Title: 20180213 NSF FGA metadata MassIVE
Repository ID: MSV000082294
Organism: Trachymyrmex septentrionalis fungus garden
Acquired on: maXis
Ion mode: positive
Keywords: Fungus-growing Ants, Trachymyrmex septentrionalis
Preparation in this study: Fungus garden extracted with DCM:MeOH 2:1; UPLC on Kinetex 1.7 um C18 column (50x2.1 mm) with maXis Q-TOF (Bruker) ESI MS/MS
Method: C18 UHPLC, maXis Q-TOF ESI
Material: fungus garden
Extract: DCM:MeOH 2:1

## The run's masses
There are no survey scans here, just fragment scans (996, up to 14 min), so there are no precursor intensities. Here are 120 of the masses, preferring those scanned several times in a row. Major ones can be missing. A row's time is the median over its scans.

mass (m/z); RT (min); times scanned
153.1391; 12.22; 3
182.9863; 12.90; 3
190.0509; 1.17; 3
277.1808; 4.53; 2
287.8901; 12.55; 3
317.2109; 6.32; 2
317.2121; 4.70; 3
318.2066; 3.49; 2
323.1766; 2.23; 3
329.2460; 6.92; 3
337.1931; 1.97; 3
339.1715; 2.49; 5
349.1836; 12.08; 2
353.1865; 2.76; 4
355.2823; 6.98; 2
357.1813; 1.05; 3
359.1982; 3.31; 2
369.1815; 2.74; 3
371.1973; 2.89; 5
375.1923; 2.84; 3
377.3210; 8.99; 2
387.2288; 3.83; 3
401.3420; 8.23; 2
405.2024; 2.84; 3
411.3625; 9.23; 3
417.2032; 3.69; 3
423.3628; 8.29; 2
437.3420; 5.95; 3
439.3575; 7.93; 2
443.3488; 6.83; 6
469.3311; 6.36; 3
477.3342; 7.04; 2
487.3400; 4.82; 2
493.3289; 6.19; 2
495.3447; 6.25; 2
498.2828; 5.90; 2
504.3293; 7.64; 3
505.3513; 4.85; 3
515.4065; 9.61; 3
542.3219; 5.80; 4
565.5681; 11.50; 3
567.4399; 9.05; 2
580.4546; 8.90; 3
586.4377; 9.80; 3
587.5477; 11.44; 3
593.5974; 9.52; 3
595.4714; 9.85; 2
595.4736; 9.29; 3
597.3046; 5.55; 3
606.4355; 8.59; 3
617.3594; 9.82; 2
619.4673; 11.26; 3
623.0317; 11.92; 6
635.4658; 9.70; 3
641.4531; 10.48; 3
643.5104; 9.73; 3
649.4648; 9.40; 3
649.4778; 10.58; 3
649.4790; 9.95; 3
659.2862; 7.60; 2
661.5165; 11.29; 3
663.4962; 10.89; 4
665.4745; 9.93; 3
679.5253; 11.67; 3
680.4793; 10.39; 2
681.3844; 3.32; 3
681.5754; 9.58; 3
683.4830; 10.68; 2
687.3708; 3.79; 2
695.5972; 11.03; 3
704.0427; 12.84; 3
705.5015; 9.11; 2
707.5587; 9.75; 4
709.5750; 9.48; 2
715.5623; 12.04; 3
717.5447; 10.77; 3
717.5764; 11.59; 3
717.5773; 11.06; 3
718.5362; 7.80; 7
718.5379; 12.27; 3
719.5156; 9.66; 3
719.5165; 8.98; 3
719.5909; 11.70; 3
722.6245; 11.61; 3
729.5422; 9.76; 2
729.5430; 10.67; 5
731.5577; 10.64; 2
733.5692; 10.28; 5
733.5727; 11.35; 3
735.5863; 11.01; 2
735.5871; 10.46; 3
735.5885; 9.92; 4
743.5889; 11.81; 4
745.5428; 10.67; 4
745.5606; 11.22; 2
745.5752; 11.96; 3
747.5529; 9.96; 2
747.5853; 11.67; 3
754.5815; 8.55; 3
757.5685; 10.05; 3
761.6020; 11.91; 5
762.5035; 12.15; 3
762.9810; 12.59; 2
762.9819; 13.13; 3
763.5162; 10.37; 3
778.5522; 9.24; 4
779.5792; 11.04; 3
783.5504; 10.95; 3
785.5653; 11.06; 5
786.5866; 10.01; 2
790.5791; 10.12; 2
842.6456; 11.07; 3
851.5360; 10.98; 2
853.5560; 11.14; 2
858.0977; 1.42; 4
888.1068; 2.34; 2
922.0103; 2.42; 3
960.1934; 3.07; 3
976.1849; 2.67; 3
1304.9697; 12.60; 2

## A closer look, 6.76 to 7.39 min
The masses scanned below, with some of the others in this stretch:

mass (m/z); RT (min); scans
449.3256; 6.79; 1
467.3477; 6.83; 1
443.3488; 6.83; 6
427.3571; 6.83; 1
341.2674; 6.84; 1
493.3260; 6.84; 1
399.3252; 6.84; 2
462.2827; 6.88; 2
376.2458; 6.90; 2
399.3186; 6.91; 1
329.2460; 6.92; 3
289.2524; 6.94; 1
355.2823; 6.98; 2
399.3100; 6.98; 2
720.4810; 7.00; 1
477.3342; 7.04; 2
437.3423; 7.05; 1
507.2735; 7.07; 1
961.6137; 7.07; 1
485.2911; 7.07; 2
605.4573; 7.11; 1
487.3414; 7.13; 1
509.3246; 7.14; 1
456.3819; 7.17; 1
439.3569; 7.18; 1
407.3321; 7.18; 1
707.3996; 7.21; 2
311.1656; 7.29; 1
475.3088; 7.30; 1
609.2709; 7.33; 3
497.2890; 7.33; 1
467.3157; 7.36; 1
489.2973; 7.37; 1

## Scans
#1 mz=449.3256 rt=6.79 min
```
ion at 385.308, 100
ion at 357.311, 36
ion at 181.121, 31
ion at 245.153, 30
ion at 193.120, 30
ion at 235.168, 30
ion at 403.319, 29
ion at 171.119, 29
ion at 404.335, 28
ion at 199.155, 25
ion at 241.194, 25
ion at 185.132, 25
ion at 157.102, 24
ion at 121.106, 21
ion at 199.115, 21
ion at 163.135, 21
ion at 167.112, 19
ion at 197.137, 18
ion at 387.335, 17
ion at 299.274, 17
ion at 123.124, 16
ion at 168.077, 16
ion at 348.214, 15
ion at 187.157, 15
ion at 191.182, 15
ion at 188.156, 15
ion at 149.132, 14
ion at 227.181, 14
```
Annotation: The ion is C27H45O5+. Much of the strong signal is not assigned to this ion.

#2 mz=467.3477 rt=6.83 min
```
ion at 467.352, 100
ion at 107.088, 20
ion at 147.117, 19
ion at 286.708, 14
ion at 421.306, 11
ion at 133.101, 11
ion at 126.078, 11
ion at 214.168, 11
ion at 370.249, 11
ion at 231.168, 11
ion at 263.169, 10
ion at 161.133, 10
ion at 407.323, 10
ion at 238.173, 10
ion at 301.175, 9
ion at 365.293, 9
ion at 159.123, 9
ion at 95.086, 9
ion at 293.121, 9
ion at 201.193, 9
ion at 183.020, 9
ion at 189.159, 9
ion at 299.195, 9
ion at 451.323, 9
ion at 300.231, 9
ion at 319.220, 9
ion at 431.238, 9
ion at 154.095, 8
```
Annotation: Ion formula probably C29H48NaO3+. This ion alone may not settle the call.

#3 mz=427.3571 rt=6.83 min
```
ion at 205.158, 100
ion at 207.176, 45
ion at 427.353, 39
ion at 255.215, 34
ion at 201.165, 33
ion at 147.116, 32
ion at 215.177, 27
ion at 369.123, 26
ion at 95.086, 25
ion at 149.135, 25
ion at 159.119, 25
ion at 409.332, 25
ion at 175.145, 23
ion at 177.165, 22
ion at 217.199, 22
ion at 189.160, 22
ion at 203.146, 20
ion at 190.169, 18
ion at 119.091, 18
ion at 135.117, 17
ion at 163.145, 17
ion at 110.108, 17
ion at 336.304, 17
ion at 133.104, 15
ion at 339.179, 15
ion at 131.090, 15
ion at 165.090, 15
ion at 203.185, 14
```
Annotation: The ion is C29H47O2+. Much of the strong signal is not assigned to this ion.

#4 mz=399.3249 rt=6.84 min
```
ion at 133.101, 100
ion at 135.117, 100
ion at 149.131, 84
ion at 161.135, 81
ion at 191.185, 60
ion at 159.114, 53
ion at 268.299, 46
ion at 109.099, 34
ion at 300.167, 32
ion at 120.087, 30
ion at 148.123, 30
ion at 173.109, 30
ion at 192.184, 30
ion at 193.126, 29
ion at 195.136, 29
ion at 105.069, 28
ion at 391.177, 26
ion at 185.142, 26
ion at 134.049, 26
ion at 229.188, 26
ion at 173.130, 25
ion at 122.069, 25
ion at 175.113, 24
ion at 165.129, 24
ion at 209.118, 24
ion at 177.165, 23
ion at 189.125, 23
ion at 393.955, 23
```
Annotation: The ion is C27H43O2+.

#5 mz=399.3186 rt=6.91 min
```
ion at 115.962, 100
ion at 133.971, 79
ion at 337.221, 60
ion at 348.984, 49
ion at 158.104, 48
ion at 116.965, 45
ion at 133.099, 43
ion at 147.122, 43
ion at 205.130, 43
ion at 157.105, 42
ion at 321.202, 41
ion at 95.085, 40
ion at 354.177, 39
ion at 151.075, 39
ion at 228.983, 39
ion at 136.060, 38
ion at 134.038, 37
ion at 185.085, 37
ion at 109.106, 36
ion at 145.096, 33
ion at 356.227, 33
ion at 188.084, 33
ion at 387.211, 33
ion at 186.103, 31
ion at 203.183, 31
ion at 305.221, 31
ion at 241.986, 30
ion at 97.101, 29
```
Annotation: Fragments with one fitting formula: 145.096 C6H13N2O2+, 97.101 C7H13+.

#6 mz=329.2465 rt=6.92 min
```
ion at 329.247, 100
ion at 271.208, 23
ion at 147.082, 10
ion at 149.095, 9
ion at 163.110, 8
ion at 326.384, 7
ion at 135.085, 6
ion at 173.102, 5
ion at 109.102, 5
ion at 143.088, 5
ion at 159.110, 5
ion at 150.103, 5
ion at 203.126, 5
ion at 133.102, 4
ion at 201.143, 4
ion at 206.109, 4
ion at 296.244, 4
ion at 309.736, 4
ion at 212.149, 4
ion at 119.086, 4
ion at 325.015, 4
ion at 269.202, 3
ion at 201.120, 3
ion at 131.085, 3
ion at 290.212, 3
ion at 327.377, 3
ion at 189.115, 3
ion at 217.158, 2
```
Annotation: Ion formula probably C22H33O2+.

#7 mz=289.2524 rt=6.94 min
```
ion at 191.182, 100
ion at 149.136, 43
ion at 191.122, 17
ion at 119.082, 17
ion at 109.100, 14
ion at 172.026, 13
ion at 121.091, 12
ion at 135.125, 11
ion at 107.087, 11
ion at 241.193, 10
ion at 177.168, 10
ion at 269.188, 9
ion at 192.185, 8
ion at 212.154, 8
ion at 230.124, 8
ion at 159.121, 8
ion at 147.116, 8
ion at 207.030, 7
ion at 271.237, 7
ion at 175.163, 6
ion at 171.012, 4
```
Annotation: Ion formula probably C20H33O+. Much of the strong signal is not assigned to this ion.

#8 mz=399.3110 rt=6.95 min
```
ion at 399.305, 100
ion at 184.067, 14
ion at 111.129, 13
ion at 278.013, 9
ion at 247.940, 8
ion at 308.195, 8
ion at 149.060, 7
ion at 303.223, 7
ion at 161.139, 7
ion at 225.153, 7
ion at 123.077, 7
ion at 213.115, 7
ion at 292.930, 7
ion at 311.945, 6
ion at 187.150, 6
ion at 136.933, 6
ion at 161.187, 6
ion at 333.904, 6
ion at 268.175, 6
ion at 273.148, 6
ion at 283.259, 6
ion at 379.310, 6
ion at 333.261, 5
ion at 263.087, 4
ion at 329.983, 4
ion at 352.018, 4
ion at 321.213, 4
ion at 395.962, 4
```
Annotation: Fragments with one fitting formula: 161.139 C6H17N4O+.

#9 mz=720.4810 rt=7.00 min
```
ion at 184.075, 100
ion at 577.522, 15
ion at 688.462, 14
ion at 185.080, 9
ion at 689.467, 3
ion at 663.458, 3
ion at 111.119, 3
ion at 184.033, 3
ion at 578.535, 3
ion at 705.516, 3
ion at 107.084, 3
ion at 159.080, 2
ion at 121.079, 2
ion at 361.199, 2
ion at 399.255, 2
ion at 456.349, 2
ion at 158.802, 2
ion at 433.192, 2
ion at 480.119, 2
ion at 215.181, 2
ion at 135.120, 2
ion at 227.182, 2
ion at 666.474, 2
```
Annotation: A weak lead: PS 31:1, C37H70NO10P, [M+H]+.
Peak assignments:
184.075 C12H10NO+

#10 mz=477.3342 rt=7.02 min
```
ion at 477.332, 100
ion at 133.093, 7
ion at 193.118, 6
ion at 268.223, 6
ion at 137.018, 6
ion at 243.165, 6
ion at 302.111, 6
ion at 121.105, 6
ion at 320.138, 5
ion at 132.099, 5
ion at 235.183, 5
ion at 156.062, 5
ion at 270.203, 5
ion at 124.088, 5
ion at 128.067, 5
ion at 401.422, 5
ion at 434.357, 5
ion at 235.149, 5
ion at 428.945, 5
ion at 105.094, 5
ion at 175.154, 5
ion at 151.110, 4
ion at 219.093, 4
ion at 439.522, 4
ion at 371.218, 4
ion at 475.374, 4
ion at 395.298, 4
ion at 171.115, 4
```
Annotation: The ion is C30H46NaO3+. This ion alone may not settle the call.

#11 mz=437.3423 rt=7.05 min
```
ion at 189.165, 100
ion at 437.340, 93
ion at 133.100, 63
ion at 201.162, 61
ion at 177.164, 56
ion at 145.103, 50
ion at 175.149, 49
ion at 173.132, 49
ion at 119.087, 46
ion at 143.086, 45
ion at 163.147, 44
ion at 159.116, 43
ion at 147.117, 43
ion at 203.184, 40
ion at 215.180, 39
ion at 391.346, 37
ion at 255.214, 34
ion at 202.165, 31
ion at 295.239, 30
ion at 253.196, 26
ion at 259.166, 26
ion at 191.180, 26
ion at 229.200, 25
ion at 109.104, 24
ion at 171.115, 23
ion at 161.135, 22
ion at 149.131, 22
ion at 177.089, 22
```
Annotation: Ion formula probably C30H45O2+. Class: Prenol lipids.
Peak assignments:
437.340 precursor
295.239 C22H31+
253.196 C19H25+
215.180 C16H23+
201.162 C15H21+
191.180 C14H23+
189.165 C14H21+
177.164 C13H21+
175.149 C13H19+
173.132 C13H17+
171.115 C13H15+
163.147 C12H19+
159.116 C12H15+
149.131 C11H17+
147.117 C11H15+
143.086 C11H11+
133.100 C10H13+
119.087 C9H11+

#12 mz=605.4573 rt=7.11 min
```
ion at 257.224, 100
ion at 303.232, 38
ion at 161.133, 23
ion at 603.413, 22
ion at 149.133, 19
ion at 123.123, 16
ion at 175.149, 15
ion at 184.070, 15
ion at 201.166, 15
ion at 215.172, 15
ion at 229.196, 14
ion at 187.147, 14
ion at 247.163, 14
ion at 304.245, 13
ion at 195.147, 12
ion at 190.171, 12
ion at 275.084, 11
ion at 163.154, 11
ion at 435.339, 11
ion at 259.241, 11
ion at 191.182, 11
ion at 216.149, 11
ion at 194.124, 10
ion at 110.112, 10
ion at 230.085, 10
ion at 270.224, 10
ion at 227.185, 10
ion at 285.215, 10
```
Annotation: Ion formula probably C40H61O4+.
Peak assignments:
303.232 C20H31O2+
259.241 C19H31+
257.224 C19H29+
229.196 C17H25+
187.147 C14H19+
175.149 C13H19+
161.133 C12H17+
149.133 C11H17+

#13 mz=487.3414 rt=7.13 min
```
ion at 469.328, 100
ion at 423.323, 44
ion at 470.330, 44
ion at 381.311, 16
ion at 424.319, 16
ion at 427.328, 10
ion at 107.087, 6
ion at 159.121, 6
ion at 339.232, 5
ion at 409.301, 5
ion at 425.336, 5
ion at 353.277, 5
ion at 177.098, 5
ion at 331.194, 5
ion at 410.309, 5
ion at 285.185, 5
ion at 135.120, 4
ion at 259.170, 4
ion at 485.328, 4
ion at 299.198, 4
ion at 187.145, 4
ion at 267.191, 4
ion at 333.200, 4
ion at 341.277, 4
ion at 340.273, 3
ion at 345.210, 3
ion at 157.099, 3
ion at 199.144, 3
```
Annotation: C30H47O5+; most likely C30H46O5 as [M+H]+. No structure assigned.
Peak assignments:
469.328 C30H45O4+
423.323 C29H43O2+
381.311 C27H41O+
339.232 C23H31O2+
285.185 C19H25O2+
259.170 C17H23O2+
107.087 C8H11+

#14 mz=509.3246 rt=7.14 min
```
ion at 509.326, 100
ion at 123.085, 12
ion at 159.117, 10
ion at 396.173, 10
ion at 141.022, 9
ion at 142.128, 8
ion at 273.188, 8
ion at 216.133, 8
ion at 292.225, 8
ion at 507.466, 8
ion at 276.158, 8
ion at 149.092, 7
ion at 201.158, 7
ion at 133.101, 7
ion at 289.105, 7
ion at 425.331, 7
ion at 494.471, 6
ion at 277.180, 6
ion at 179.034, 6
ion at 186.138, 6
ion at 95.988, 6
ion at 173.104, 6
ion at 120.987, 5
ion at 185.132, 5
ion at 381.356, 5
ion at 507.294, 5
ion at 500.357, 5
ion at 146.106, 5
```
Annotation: Comes out with scan 13, and together they fit one molecule, C30H46O5, as [M+H]+ there and [M+Na]+ here. So this ion is probably C30H46NaO5+.

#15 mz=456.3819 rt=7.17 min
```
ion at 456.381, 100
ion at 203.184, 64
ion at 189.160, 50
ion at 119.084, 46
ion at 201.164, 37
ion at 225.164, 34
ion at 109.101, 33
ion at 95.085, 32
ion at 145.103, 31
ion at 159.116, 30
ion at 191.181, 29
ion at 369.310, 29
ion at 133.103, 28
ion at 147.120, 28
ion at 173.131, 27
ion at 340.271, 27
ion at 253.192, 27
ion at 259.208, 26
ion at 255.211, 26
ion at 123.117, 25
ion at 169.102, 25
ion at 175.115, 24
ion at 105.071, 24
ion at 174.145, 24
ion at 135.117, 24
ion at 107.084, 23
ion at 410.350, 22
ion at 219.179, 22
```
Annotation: Ion formula probably C30H50NO2+. This ion alone may not settle the call.

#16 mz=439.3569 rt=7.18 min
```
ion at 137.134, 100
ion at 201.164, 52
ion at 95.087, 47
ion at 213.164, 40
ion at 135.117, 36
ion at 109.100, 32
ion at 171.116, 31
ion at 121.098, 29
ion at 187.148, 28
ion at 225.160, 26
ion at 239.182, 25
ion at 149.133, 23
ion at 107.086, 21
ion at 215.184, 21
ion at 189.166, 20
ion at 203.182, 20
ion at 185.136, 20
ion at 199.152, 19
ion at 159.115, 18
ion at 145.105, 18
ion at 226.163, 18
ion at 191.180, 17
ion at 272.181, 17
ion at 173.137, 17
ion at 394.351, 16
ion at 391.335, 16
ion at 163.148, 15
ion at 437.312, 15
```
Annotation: The ion is C30H47O2+.

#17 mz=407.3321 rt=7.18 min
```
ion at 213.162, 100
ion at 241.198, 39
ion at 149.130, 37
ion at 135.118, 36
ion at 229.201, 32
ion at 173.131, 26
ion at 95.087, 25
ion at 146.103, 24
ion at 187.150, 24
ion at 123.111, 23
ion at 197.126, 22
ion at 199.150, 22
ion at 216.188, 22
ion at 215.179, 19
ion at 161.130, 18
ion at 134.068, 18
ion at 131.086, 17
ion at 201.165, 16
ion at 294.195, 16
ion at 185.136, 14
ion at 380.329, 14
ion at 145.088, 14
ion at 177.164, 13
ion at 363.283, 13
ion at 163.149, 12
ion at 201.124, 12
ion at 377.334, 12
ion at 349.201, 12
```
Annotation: Fragments with one fitting formula: 163.149 C12H19+, 131.086 C10H11+.

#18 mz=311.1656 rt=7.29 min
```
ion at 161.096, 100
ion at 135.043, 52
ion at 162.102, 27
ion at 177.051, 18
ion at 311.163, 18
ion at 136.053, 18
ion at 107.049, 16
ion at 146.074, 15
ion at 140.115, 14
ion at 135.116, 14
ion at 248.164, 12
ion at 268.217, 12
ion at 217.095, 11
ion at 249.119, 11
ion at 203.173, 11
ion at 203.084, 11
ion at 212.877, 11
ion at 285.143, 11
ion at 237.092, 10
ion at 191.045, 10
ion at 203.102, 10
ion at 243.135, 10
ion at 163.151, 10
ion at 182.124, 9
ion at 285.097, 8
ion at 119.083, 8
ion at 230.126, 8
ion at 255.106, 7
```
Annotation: [M+H]+ of C20H22O3; probably Avobenzone, COc1ccc(C(=O)CC(=O)c2ccc(C(C)(C)C)cc2)cc1 or a near isomer. Class: Linear 1,3-diarylpropanoids.
Candidates for C20H22O3 [M+H]+, with the chance of each:
Avobenzone, COc1ccc(C(=O)CC(=O)c2ccc(C(C)(C)C)cc2)cc1: 32%
1-(4-tert-butylphenyl)-3-(3-methoxyphenyl)propane-1,3-dione, COc1cccc(C(=O)CC(=O)c2ccc(C(C)(C)C)cc2)c1: 6%
something else: 62%
Peak assignments:
311.163 precursor
237.092 C16H13O2+
161.096 C11H13O+
135.116 C10H15+
135.043 C8H7O2+
107.049 C7H7O+

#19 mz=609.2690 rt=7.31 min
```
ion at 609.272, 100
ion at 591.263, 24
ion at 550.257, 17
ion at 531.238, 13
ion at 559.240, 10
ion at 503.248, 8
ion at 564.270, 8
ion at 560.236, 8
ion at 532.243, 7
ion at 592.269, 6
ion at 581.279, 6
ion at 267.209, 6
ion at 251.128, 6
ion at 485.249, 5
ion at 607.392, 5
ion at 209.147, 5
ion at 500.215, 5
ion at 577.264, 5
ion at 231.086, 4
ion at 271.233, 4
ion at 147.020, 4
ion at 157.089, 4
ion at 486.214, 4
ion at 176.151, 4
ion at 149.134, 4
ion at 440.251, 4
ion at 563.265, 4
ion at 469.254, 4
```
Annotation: Ion formula probably C35H37N4O6+. Class: Tetrapyrroles and derivatives.
Peak assignments:
609.272 precursor
591.263 C35H35N4O5+
581.279 C34H37N4O5+
563.265 C34H35N4O4+
531.238 C33H31N4O3+
500.215 C29H30N3O5+
486.214 C32H28N3O2+
267.209 C20H27+

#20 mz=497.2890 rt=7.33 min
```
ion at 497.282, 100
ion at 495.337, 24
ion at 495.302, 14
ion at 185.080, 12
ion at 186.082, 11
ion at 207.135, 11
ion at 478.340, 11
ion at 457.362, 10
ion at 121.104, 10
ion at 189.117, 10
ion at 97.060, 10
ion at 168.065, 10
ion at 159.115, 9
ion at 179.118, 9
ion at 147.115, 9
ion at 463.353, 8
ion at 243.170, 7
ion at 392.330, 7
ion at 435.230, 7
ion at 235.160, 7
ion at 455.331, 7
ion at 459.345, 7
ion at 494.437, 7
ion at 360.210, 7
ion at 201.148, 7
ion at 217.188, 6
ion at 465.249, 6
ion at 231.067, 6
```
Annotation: Ion formula probably C28H42NaO6+. This ion alone may not settle the call.

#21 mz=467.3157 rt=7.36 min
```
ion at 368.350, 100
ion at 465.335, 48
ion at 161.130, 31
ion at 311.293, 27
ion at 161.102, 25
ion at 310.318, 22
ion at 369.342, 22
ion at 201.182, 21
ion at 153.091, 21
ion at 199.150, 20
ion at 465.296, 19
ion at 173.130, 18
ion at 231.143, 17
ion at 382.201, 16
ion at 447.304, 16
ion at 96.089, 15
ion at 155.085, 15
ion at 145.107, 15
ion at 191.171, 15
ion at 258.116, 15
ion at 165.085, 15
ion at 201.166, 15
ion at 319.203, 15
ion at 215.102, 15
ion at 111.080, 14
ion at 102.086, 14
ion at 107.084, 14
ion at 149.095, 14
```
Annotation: Fragments with one fitting formula: 145.107 C5H13N4O+.

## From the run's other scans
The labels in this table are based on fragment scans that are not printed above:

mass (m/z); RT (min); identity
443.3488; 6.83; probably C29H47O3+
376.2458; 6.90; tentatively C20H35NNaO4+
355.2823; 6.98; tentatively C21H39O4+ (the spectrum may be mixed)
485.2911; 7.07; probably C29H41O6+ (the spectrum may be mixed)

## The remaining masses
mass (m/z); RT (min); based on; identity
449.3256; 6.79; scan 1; probably C27H45O5+ (the spectrum may be mixed)
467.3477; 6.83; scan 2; tentatively C29H48NaO3+
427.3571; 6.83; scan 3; probably C29H47O2+ (the spectrum may be mixed)
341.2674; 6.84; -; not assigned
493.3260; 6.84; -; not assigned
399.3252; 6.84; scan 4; probably C27H43O2+
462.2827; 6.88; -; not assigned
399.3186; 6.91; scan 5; not assigned
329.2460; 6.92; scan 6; tentatively C22H33O2+
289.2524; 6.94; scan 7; tentatively C20H33O+ (the spectrum may be mixed)
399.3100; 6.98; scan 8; not assigned
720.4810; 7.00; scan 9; tentatively PS 31:1, C37H70NO10P [M+H]+
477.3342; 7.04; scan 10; probably C30H46NaO3+
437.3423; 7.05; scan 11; tentatively C30H45O2+
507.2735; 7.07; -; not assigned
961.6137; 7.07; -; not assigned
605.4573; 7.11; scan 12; tentatively C40H61O4+
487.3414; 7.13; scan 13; probably C30H46O5 [M+H]+
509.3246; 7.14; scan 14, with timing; probably [M+Na]+ of the molecule that gives 487.3414 (C30H46O5)
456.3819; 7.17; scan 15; tentatively C30H50NO2+
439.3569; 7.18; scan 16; probably C30H47O2+
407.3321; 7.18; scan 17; not assigned
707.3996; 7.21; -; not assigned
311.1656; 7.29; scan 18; likely Avobenzone or an isomer, C20H22O3 [M+H]+
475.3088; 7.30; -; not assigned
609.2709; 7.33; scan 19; tentatively C35H37N4O6+
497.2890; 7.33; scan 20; tentatively C28H42NaO6+
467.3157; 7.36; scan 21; not assigned
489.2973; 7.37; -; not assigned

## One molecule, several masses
- At 7.13 min, 2 masses probably come from one molecule, C30H46O5: 487.3414 [M+H]+ and 509.3246 [M+Na]+.